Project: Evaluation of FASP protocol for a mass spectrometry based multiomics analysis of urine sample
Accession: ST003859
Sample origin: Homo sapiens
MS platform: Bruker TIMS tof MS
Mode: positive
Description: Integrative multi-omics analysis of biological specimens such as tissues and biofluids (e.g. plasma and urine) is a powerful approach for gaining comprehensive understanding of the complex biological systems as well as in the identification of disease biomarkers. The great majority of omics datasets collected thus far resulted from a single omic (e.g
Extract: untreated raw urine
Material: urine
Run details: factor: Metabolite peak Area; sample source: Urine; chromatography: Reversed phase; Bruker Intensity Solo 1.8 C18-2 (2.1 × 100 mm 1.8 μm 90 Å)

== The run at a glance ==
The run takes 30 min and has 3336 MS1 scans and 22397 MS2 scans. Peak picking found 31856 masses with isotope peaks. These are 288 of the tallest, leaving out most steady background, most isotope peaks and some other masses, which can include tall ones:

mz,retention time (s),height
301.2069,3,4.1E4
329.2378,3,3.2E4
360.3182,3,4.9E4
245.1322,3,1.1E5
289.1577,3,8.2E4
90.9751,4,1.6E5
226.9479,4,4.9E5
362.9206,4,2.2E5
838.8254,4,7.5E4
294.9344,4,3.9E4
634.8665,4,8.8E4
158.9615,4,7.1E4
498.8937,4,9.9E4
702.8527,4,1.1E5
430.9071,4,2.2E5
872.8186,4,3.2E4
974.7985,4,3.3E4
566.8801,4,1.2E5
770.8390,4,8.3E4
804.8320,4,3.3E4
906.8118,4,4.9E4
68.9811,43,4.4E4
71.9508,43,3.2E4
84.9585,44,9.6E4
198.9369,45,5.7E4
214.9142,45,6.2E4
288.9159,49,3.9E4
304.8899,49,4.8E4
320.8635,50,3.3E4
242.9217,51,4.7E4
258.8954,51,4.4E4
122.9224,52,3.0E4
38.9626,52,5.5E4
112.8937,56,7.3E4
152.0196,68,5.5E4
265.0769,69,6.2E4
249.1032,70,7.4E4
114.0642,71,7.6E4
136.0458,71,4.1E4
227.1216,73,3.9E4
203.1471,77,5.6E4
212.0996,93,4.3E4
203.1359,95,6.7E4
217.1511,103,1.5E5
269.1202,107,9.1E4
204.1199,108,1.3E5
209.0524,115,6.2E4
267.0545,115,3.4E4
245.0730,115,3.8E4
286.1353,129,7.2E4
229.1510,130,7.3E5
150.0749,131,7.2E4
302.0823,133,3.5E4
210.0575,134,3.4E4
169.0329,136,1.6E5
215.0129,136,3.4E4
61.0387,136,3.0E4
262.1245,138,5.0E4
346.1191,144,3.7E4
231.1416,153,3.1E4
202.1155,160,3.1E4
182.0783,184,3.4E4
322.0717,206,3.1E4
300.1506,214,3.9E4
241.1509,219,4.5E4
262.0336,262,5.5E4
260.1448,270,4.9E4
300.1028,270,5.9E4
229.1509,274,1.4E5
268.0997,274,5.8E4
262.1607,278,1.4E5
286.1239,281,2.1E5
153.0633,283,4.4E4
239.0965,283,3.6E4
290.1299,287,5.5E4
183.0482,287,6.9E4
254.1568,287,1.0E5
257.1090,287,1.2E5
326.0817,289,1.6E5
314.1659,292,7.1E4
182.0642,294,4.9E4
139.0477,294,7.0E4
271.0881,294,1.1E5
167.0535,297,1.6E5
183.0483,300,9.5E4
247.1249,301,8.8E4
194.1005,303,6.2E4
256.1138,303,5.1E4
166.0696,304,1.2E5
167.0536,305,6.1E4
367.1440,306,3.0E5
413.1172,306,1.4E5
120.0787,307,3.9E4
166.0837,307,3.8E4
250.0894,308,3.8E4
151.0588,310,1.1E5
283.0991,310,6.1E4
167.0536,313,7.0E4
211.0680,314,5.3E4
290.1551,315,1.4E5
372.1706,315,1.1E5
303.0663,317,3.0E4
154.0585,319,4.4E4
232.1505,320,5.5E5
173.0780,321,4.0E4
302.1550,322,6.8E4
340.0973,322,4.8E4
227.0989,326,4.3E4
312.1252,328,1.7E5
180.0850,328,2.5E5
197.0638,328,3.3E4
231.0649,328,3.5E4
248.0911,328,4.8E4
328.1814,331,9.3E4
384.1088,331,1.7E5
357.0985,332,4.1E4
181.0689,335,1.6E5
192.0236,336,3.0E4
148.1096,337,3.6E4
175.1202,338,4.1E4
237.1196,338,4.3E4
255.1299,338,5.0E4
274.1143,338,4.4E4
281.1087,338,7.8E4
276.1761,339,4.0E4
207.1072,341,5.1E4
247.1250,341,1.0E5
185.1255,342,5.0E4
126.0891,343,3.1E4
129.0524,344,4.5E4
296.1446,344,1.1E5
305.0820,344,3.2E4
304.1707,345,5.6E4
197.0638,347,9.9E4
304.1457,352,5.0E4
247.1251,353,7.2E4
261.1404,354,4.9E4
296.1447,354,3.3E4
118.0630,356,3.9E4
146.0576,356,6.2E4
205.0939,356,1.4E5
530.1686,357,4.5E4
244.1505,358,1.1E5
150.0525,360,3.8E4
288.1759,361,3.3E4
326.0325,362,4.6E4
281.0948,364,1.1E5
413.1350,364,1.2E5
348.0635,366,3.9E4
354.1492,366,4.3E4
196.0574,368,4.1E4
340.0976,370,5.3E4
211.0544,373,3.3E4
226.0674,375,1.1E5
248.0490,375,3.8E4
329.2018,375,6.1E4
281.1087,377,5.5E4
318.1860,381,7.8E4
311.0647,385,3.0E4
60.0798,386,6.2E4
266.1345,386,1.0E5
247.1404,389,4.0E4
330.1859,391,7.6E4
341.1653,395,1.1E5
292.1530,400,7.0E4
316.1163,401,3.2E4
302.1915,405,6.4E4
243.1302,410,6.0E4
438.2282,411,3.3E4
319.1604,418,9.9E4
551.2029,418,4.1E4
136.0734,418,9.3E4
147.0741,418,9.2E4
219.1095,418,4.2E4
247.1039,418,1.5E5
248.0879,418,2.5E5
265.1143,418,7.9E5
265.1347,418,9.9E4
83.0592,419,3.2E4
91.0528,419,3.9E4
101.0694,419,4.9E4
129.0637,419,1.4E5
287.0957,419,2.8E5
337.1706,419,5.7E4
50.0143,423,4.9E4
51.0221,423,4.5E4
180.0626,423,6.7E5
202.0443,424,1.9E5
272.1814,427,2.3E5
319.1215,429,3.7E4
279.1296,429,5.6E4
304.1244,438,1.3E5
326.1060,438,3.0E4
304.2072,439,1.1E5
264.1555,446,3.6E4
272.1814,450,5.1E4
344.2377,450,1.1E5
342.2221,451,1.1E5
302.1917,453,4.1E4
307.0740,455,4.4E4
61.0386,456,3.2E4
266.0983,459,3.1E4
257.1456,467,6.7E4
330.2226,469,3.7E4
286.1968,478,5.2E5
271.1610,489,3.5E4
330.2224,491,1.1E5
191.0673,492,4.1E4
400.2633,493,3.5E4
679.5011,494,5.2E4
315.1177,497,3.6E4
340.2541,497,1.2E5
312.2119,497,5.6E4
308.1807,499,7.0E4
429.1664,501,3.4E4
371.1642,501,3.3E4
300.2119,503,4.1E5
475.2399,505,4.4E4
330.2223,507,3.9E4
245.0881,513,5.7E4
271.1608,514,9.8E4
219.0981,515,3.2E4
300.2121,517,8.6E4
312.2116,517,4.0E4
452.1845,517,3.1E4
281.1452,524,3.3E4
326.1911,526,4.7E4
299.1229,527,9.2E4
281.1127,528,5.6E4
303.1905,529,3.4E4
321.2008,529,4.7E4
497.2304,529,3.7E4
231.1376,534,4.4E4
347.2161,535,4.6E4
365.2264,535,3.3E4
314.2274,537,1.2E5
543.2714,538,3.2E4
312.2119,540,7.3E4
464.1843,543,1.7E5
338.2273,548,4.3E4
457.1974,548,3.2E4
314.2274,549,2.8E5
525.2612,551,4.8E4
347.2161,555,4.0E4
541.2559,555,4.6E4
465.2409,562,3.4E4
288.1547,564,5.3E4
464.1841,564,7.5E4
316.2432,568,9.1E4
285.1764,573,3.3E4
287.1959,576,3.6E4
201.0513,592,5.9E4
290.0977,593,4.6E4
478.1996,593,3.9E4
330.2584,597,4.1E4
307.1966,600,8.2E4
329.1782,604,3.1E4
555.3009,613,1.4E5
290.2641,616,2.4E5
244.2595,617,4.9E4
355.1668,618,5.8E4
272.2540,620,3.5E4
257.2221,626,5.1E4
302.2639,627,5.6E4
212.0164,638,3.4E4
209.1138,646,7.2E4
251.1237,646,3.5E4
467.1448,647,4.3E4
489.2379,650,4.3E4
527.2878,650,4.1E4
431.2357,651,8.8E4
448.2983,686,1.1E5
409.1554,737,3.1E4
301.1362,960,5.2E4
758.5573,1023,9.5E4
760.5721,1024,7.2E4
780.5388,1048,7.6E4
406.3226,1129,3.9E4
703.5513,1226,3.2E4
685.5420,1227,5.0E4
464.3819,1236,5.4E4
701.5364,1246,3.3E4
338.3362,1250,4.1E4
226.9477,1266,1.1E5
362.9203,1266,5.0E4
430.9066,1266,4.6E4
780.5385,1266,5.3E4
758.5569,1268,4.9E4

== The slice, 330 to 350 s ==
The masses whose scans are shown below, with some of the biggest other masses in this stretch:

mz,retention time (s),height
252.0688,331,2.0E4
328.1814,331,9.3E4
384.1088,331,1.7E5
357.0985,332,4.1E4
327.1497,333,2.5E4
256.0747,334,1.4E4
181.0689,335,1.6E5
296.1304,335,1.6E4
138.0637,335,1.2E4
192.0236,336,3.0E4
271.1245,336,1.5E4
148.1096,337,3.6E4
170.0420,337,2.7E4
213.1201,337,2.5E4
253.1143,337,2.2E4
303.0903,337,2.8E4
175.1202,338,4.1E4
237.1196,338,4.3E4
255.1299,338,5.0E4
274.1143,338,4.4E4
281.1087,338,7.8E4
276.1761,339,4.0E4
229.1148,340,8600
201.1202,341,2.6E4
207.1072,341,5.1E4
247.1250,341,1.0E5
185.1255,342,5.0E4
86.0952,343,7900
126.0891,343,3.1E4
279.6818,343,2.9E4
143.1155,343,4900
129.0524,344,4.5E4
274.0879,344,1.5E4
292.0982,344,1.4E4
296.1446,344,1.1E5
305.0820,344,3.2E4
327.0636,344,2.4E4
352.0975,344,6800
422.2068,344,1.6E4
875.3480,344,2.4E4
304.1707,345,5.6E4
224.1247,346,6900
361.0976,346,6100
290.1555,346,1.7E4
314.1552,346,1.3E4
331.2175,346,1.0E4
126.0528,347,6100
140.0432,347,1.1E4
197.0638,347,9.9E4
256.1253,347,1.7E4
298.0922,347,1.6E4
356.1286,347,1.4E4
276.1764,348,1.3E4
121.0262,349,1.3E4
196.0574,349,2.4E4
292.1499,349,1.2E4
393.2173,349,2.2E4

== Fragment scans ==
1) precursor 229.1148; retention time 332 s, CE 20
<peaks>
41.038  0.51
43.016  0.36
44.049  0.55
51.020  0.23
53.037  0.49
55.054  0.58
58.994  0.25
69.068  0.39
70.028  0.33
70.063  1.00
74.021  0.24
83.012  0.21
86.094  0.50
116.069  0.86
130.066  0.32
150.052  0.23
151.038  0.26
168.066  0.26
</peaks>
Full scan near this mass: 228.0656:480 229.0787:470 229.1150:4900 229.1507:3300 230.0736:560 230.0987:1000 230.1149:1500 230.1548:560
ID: Low-mass fragments fit 116.069 C5H10NO2+, 74.021 C2H4NO2+, 70.063 C4H8N+, 69.068 C5H9+, 55.054 C4H7+, 44.049 C2H6N+, 43.016 C2H3O+, 41.038 C3H5+. Tentative formulas, best first: C10H17N2O4+ 0.13.

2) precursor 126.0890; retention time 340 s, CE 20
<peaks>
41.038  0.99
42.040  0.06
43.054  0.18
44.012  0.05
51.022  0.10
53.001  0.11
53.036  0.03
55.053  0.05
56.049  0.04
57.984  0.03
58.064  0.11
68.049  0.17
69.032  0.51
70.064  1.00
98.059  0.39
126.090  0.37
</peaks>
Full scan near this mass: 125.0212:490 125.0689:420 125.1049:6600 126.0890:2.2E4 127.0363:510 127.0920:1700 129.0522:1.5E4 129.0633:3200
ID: The ion is C7H12NO+. Possibly formed in the source. Confidence 0.97.
Peaks:
- 41.038 C3H5+ loss of C4H7NO
- 43.054 C3H7+ loss of C4H5NO
- 44.012 CH2NO+ loss of C6H10
- 51.022 C4H3+ loss of C3H9NO
- 53.001 C3HO+ loss of C4H11N
- 55.053 C4H7+ loss of C3H5NO
- 58.064 C3H8N+ loss of C4H4O
- 68.049 C4H6N+ loss of C3H6O
- 69.032 C4H5O+ loss of C3H7N
- 70.064 C4H8N+ loss of C3H4O
- 98.059 C5H8NO+ loss of C2H4
- 126.090 C7H12NO+ precursor

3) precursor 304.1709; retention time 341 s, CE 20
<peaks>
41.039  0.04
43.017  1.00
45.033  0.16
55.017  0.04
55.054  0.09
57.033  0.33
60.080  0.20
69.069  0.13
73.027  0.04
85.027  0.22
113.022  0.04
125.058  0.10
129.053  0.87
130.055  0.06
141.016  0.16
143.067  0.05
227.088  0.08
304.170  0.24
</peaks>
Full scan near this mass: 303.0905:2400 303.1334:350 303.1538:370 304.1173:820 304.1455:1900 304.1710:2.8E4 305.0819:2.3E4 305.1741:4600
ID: The ion is C14H26NO6+. Confidence 0.99. Class: Fatty Acyls.
Peaks:
- 41.039 C3H5+
- 43.017 C2H3O+
- 45.033 C2H5O+
- 55.017 C3H3O+
- 55.054 C4H7+
- 57.033 C3H5O+
- 60.080 C3H10N+
- 69.069 C5H9+
- 73.027 C3H5O2+
- 85.027 C4H5O2+
- 113.022 C5H5O3+
- 125.058 C7H9O2+
- 129.053 C6H9O3+
- 141.016 C6H5O4+
- 227.088 C11H15O5+

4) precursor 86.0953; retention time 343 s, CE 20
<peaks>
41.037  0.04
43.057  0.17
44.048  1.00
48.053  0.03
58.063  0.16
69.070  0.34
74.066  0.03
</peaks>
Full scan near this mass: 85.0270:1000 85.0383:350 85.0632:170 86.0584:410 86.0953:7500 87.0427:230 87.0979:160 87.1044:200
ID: The ion is C5H12N+. Confidence 0.92.
Peaks:
- 44.048 C2H6N+ loss of C3H6
- 58.063 C3H8N+ loss of C2H4
- 69.070 C5H9+ loss of NH3

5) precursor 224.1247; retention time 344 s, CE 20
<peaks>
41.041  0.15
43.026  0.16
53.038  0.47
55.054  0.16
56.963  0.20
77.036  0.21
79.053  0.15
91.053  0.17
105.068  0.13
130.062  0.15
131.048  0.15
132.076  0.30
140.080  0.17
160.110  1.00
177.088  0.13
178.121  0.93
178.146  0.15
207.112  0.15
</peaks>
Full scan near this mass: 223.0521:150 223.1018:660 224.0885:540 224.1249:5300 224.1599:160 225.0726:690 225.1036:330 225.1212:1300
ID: Best ion formula, uncertain: C12H18NO3+. Confidence 0.61.
Peaks:
- 53.038 C4H5+
- 55.054 C4H7+
- 77.036 C6H5+
- 79.053 C6H7+
- 91.053 C7H7+
- 105.068 C8H9+
- 131.048 C9H7O+
- 160.110 C11H14N+ loss of CH2O2 + H2O
- 177.088 C11H13O2+ loss of CH5NO
- 178.121 C11H16NO+ loss of CH2O2

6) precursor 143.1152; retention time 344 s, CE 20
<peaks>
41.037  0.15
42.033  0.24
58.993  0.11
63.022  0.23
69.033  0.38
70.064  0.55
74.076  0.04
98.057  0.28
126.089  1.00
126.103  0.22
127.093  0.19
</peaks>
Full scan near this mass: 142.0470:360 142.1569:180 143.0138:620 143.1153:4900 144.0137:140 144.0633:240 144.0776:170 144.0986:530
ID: Tentatively 1-(3-aminopropyl)pyrrolidin-2-one, NCCCN1CCCC1=O (C7H14N2O, [M+H]+). A better scan would help confirm this. Confidence 0.62.
Possible structures for C7H14N2O [M+H]+ (probability):
- 1-(3-aminopropyl)pyrrolidin-2-one, NCCCN1CCCC1=O 62%
- none of these 38%
Peaks:
- 41.037 C3H5+
- 42.033 C2H4N+
- 63.022 C5H3+
- 69.033 C4H5O+ loss of C3H10N2
- 70.064 C4H8N+ loss of C3H7NO
- 126.089 C7H12NO+ loss of NH3

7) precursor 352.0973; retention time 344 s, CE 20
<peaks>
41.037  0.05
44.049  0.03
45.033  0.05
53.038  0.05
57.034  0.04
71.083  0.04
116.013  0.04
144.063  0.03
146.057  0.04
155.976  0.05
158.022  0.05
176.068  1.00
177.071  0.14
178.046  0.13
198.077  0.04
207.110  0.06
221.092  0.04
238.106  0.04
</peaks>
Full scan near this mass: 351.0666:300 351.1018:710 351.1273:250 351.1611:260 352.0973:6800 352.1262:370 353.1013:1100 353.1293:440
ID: Best ion formula, uncertain: C16H18NO8+. A better scan would help confirm this. Confidence 0.78.
Peaks:
- 41.037 C3H5+
- 45.033 C2H5O+
- 53.038 C4H5+
- 57.034 C3H5O+
- 176.068 C10H10NO2+

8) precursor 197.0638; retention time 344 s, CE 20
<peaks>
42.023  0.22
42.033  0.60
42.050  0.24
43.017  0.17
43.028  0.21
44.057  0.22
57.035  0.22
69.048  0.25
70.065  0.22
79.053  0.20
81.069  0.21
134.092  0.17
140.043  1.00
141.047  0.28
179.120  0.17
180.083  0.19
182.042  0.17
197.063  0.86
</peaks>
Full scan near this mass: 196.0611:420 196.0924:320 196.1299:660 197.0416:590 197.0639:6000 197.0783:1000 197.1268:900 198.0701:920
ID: Low-mass fragments fit 140.043 C5H6N3O2+, 43.017 C2H3O+, 42.033 C2H4N+. Tentative formulas, best first: C7H9N4O3+ 0.10.

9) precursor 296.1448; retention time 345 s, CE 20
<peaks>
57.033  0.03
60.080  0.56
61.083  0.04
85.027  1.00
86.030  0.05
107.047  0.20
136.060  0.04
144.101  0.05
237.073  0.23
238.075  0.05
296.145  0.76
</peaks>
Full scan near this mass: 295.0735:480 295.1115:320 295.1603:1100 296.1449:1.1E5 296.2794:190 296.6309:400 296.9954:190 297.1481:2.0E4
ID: The ion is C15H22NO5+. Confidence 1.00. Class: Fatty Acyls.
Possible structures for C15H21NO5 [M+H]+ (probability):
- 4-hydroxyphenylacetoylcarnitine, C[N+](C)(C)CC(CC(=O)[O-])OC(=O)Cc1ccc(O)cc1 28%
- C[N+](C)(C)CC(CC(=O)[O-])OC(=O)Cc1cccc(O)c1 (in silico) 3%
- none of these 69%
Peaks:
- 60.080 C3H10N+
- 85.027 C4H5O2+
- 107.047 C7H7O+
- 144.101 C7H14NO2+
- 237.073 C12H13O5+ loss of C3H9N
- 296.145 C15H22NO5+ precursor

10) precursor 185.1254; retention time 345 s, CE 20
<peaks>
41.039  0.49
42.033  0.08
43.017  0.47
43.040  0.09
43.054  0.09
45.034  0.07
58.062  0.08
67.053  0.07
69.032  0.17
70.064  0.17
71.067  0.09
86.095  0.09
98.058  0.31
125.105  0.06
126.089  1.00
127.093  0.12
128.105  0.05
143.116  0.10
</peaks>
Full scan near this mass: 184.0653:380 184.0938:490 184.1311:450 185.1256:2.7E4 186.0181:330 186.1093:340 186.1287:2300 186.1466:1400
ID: Tentatively N-[3-(2-oxopyrrolidin-1-yl)propyl]acetamide, CC(=O)NCCCN1CCCC1=O (C9H16N2O2, [M+H]+). Confidence 0.61. Class: Pyrrolidines.
Possible structures for C9H16N2O2 [M+H]+ (probability):
- N-[3-(2-oxopyrrolidin-1-yl)propyl]acetamide, CC(=O)NCCCN1CCCC1=O 61%
- 1-[3-(ethenoxyamino)propyl]pyrrolidin-2-one, C=CONCCCN1CCCC1=O 3%
- none of these 36%
Peaks:
- 41.039 C3H5+
- 42.033 C2H4N+
- 43.017 C2H3O+
- 43.054 C3H7+
- 45.034 C2H5O+
- 67.053 C5H7+
- 69.032 C4H5O+
- 70.064 C4H8N+
- 86.095 C5H12N+ loss of C4H5NO2
- 98.058 C5H8NO+ loss of C4H9NO
- 125.105 C7H13N2+ loss of C2H4O2
- 126.089 C7H12NO+ loss of C2H5NO
- 128.105 C7H14NO+ loss of C2H3NO
- 143.116 C7H15N2O+ loss of C2H2O

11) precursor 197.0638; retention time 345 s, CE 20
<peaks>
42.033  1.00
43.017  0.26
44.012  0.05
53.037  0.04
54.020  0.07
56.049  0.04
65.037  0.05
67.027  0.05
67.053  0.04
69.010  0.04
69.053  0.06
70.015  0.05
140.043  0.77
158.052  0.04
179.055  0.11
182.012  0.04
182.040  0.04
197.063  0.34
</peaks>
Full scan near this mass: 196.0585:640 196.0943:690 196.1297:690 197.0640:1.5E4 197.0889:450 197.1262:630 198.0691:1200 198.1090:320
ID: Tentatively 1,7-dimethyluric acid, Cn1c(=O)[nH]c2[nH]c(=O)n(C)c2c1=O or a related isomer (C7H8N4O3, [M+H]+). Confidence 0.50. Class: Imidazopyrimidines.
Possible structures for C7H8N4O3 [M+H]+ (probability):
- 1,7-dimethyluric acid, Cn1c(=O)[nH]c2[nH]c(=O)n(C)c2c1=O 48%
- 1,9-dimethyluric acid, Cn1c(=O)[nH]c2c([nH]c(=O)n2C)c1=O 5%
- none of these 47%
Peaks:
- 42.033 C2H4N+
- 43.017 C2H3O+
- 44.012 CH2NO+
- 53.037 C4H5+
- 56.049 C3H6N+
- 65.037 C5H5+
- 67.027 C3H3N2+
- 140.043 C5H6N3O2+ loss of C2H3NO
- 179.055 C7H7N4O2+ loss of H2O

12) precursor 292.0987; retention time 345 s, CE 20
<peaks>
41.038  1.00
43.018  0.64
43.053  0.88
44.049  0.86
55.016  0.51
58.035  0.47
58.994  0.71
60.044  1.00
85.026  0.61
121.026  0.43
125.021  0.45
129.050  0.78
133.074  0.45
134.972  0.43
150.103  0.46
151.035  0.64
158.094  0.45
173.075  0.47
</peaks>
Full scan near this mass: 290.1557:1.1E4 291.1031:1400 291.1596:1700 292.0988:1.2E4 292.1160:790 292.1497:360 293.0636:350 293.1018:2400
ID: Best ion formula, uncertain: C11H18NO8+. Another ion of the same compound would help confirm this. Confidence 0.63.
Peaks:
- 41.038 C3H5+
- 43.018 C2H3O+
- 43.053 C3H7+
- 44.049 C2H6N+
- 55.016 C3H3O+
- 60.044 C2H6NO+
- 85.026 C4H5O2+
- 121.026 C7H5O2+
- 125.021 C6H5O3+

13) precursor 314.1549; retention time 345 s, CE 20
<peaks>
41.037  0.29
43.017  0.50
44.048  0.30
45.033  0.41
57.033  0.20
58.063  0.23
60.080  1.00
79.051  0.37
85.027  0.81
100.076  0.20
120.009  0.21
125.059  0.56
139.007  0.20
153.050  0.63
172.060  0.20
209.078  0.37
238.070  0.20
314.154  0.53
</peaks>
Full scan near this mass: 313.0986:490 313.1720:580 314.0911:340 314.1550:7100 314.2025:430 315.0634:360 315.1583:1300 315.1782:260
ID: Low-mass fragments fit 60.080 C3H10N+, 58.063 C3H8N+, 57.033 C3H5O+, 45.033 C2H5O+, 44.048 C2H6N+, 43.017 C2H3O+, 41.037 C3H5+.

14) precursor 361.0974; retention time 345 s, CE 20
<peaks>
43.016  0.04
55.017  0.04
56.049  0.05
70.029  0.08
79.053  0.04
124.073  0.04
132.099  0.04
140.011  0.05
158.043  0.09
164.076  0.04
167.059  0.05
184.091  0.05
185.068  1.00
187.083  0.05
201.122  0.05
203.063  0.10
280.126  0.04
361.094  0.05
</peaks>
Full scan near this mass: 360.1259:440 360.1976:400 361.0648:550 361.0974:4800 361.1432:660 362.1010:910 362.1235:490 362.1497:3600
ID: Precursor loses C6H8O6 to 185.068. Low-mass fragments fit 70.029 C3H4NO+, 56.049 C3H6N+.

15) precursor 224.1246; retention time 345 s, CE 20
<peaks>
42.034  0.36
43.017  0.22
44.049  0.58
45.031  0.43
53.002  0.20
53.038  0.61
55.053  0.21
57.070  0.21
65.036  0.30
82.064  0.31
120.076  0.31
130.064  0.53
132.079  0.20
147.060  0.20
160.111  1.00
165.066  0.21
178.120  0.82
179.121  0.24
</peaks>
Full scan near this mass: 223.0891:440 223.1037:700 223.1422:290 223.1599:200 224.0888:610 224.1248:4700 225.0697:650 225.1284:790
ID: The ion is C12H18NO3+. A better scan would help confirm this. Confidence 0.95.
Peaks:
- 42.034 C2H4N+
- 43.017 C2H3O+
- 44.049 C2H6N+
- 53.002 C3HO+
- 53.038 C4H5+
- 55.053 C4H7+
- 57.070 C4H9+
- 82.064 C5H8N+
- 130.064 C9H8N+
- 132.079 C9H10N+ loss of C3H8O3
- 160.111 C11H14N+ loss of CH2O2 + H2O
- 178.120 C11H16NO+ loss of CH2O2

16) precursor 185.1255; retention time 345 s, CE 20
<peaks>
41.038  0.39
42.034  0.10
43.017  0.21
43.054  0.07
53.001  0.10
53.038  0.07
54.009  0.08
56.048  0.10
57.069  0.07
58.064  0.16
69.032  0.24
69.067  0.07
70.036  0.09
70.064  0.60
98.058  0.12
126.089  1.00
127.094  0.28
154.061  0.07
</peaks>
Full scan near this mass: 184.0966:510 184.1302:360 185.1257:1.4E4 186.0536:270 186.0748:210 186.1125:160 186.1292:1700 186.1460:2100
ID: Tentatively N-[3-(2-oxopyrrolidin-1-yl)propyl]acetamide, CC(=O)NCCCN1CCCC1=O (C9H16N2O2, [M+H]+). Confidence 0.61.
Possible structures for C9H16N2O2 [M+H]+ (probability):
- N-[3-(2-oxopyrrolidin-1-yl)propyl]acetamide, CC(=O)NCCCN1CCCC1=O 61%
- 1-[3-(ethenoxyamino)propyl]pyrrolidin-2-one, C=CONCCCN1CCCC1=O 3%
- none of these 36%
Peaks:
- 41.038 C3H5+
- 42.034 C2H4N+
- 43.017 C2H3O+
- 43.054 C3H7+
- 53.001 C3HO+
- 53.038 C4H5+
- 56.048 C3H6N+
- 57.069 C4H9+
- 58.064 C3H8N+
- 69.032 C4H5O+
- 70.064 C4H8N+
- 98.058 C5H8NO+ loss of C4H9NO
- 126.089 C7H12NO+ loss of C2H5NO

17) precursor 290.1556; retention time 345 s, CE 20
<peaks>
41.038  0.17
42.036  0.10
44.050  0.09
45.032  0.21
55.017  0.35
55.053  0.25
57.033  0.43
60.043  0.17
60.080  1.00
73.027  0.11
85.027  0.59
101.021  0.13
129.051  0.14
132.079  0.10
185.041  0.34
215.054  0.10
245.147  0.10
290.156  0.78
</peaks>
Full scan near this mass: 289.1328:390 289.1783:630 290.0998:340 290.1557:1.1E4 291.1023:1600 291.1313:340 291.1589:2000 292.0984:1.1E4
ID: Best ion formula, uncertain: C13H24NO6+. Confidence 0.57.
Peaks:
- 41.038 C3H5+
- 44.050 C2H6N+
- 45.032 C2H5O+
- 55.017 C3H3O+
- 55.053 C4H7+
- 57.033 C3H5O+
- 60.043 C2H6NO+
- 60.080 C3H10N+
- 73.027 C3H5O2+
- 85.027 C4H5O2+
- 101.021 C4H5O3+
- 132.079 C9H10N+
- 290.156 C13H24NO6+ precursor

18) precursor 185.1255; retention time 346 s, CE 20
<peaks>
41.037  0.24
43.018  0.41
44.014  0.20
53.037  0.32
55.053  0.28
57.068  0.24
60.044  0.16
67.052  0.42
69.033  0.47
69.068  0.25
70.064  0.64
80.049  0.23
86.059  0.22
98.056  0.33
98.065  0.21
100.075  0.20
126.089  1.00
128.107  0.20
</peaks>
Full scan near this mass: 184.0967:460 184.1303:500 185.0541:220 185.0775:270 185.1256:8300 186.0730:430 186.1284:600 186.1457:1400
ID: Tentatively N-[3-(2-oxopyrrolidin-1-yl)propyl]acetamide, CC(=O)NCCCN1CCCC1=O (C9H16N2O2, [M+H]+). A better scan would help confirm this. Confidence 0.58.
Possible structures for C9H16N2O2 [M+H]+ (probability):
- N-[3-(2-oxopyrrolidin-1-yl)propyl]acetamide, CC(=O)NCCCN1CCCC1=O 58%
- 1-[3-(ethenoxyamino)propyl]pyrrolidin-2-one, C=CONCCCN1CCCC1=O 3%
- none of these 39%
Peaks:
- 41.037 C3H5+
- 43.018 C2H3O+
- 44.014 CH2NO+
- 53.037 C4H5+
- 55.053 C4H7+
- 57.068 C4H9+
- 60.044 C2H6NO+
- 67.052 C5H7+
- 69.033 C4H5O+
- 69.068 C5H9+
- 70.064 C4H8N+
- 80.049 C5H6N+
- 86.059 C4H8NO+ loss of C5H9NO
- 100.075 C5H10NO+ loss of C4H7NO
- 126.089 C7H12NO+ loss of C2H5NO
- 128.107 C7H14NO+ loss of C2H3NO

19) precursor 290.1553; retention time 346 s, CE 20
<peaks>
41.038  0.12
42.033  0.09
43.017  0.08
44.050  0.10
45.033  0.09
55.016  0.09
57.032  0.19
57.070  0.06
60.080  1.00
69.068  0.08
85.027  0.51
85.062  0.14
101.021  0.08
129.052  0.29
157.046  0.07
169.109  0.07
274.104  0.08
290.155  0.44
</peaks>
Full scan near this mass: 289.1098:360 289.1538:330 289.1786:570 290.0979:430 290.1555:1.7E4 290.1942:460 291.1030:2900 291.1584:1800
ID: Best ion formula, uncertain: C13H24NO6+. A better scan would help confirm this. Confidence 0.80.
Peaks:
- 41.038 C3H5+
- 42.033 C2H4N+
- 43.017 C2H3O+
- 44.050 C2H6N+
- 45.033 C2H5O+
- 55.016 C3H3O+
- 57.032 C3H5O+
- 57.070 C4H9+
- 60.080 C3H10N+
- 69.068 C5H9+
- 85.027 C4H5O2+
- 101.021 C4H5O3+
- 129.052 C6H9O3+
- 290.155 C13H24NO6+ precursor

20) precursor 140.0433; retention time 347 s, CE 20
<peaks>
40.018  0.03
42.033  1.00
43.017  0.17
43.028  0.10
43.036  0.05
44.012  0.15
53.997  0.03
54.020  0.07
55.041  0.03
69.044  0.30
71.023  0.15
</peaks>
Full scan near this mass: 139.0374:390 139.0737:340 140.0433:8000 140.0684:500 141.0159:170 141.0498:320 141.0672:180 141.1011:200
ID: Comes out with scan 11, whose fragments include this mass, so it may be a piece formed before the scan. From this scan alone: The ion is C5H6N3O2+. Possibly formed in the source. Confidence 1.00.
Peaks:
- 42.033 C2H4N+ loss of C3H2N2O2
- 43.017 C2H3O+ loss of C3H3N3O
- 44.012 CH2NO+ loss of C4H4N2O
- 69.044 C3H5N2+ loss of C2HNO2
- 71.023 C2H3N2O+ loss of C3H3NO

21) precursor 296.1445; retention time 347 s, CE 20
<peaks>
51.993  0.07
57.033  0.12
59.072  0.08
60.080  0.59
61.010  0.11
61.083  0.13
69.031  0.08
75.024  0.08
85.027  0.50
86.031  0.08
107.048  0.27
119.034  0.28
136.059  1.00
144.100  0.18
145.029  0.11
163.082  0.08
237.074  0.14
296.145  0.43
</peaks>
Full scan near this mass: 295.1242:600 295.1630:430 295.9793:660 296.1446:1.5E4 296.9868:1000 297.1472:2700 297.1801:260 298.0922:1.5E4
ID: The ion is C15H22NO5+. A better scan would help confirm this. Confidence 0.94.
Possible structures for C15H21NO5 [M+H]+ (probability):
- 4-hydroxyphenylacetoylcarnitine, C[N+](C)(C)CC(CC(=O)[O-])OC(=O)Cc1ccc(O)cc1 23%
- none of these 77%
Peaks:
- 57.033 C3H5O+
- 60.080 C3H10N+
- 69.031 C4H5O+
- 85.027 C4H5O2+
- 107.048 C7H7O+
- 119.034 C4H7O4+
- 136.059 C4H10NO4+
- 144.100 C7H14NO2+
- 145.029 C9H5O2+
- 237.074 C12H13O5+ loss of C3H9N
- 296.145 C15H22NO5+ precursor

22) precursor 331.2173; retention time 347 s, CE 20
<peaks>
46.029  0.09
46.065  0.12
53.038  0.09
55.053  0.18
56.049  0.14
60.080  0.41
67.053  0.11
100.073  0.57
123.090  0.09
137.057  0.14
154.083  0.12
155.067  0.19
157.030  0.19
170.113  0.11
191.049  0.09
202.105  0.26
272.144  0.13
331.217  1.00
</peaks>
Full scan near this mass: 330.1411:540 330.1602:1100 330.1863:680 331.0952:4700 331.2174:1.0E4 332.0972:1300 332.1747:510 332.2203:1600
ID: Precursor loses C3H9N to 272.144. Low-mass fragments fit 60.080 C3H10N+, 56.049 C3H6N+, 55.053 C4H7+, 46.065 C2H8N+.

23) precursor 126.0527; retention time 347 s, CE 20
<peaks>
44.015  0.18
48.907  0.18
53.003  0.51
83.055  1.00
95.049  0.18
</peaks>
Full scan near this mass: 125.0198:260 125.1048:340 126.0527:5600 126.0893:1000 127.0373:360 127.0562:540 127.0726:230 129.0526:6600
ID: Best ion formula, uncertain: C6H8NO2+. Possibly formed in the source. Much of the strong signal is not assigned to this ion.

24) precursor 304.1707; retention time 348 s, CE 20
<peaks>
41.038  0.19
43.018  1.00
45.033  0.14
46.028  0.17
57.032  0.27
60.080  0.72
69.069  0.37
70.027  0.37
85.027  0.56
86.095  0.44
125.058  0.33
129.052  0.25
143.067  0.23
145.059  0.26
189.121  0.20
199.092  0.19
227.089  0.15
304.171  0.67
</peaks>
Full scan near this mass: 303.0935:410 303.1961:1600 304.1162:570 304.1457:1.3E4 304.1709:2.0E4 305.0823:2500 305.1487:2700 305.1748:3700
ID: C14H26NO6+; most likely C14H25NO6 as [M+H]+. No structure assigned. Confidence 0.83.
Peaks:
- 41.038 C3H5+
- 43.018 C2H3O+
- 45.033 C2H5O+
- 46.028 CH4NO+
- 57.032 C3H5O+
- 60.080 C3H10N+
- 69.069 C5H9+
- 70.027 C3H4NO+
- 85.027 C4H5O2+
- 86.095 C5H12N+
- 125.058 C7H9O2+
- 129.052 C6H9O3+
- 227.089 C11H15O5+
- 304.171 C14H26NO6+ precursor

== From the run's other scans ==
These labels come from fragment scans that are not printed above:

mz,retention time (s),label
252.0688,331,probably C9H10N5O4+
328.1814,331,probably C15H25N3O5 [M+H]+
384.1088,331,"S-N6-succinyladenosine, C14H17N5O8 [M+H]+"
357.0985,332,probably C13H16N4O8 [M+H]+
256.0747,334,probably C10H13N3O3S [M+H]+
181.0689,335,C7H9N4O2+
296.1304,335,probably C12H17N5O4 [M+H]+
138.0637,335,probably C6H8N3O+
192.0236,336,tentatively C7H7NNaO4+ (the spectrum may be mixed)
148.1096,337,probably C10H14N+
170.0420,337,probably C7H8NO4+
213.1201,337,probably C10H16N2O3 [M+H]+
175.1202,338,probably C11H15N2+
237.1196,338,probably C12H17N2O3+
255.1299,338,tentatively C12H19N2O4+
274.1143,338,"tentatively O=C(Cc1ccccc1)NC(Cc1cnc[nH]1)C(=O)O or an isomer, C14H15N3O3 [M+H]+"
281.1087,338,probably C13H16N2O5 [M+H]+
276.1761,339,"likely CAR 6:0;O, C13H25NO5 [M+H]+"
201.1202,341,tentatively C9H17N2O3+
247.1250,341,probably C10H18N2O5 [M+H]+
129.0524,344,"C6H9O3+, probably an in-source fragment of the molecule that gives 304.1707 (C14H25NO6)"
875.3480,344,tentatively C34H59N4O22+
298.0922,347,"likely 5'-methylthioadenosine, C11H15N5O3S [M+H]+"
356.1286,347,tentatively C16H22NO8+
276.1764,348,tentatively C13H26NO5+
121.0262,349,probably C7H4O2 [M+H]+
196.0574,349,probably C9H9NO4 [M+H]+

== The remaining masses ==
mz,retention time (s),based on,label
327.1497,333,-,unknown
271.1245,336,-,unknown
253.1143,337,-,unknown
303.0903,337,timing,probably [M+Na]+ of the molecule that gives 281.1087 (C13H16N2O5)
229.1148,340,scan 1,unknown
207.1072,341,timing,probably [M+Na]+ of the molecule that gives 185.1255 (tentatively N-[3-(2-oxopyrrolidin-1-yl)propyl]acetamide)
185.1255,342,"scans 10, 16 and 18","tentatively N-[3-(2-oxopyrrolidin-1-yl)propyl]acetamide, C9H16N2O2 [M+H]+"
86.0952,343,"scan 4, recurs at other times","C5H12N+ (perhaps background, or a peak's tail)"
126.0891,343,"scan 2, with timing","C7H12NO+, probably an in-source fragment of the molecule that gives 185.1255 (tentatively N-[3-(2-oxopyrrolidin-1-yl)propyl]acetamide)"
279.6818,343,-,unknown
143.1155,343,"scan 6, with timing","tentatively 1-(3-aminopropyl)pyrrolidin-2-one, C7H14N2O [M+H]+, though it may just be an in-source fragment of the molecule that gives 185.1255 (tentatively N-[3-(2-oxopyrrolidin-1-yl)propyl]acetamide)"
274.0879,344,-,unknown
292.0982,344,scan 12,tentatively C11H18NO8+
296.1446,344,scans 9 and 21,C15H22NO5+
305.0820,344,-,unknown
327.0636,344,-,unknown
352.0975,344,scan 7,tentatively C16H18NO8+
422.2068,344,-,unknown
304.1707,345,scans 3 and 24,probably C14H25NO6 [M+H]+
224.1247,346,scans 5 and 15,tentatively C12H18NO3+
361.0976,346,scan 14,unknown
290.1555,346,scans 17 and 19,tentatively C13H24NO6+
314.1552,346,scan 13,unknown
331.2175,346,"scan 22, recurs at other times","unknown (perhaps background, or a peak's tail)"
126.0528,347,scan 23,tentatively C6H8NO2+ (the spectrum may be mixed)
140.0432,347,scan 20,C5H6N3O2+
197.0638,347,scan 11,"tentatively 1,7-dimethyluric acid or an isomer, C7H8N4O3 [M+H]+"
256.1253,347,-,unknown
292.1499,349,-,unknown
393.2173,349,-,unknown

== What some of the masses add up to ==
- At 338 s, 2 masses probably come from one molecule, C13H16N2O5: 281.1087 [M+H]+ and 303.0903 [M+Na]+.
- At 342 s, 3 masses probably come from one molecule, tentatively N-[3-(2-oxopyrrolidin-1-yl)propyl]acetamide (C9H16N2O2): 185.1255 [M+H]+, 207.1072 [M+Na]+ and 126.0891 fragment.
- At 345 s, 2 masses probably come from one molecule, C14H25NO6: 304.1707 [M+H]+ and 129.0524 fragment.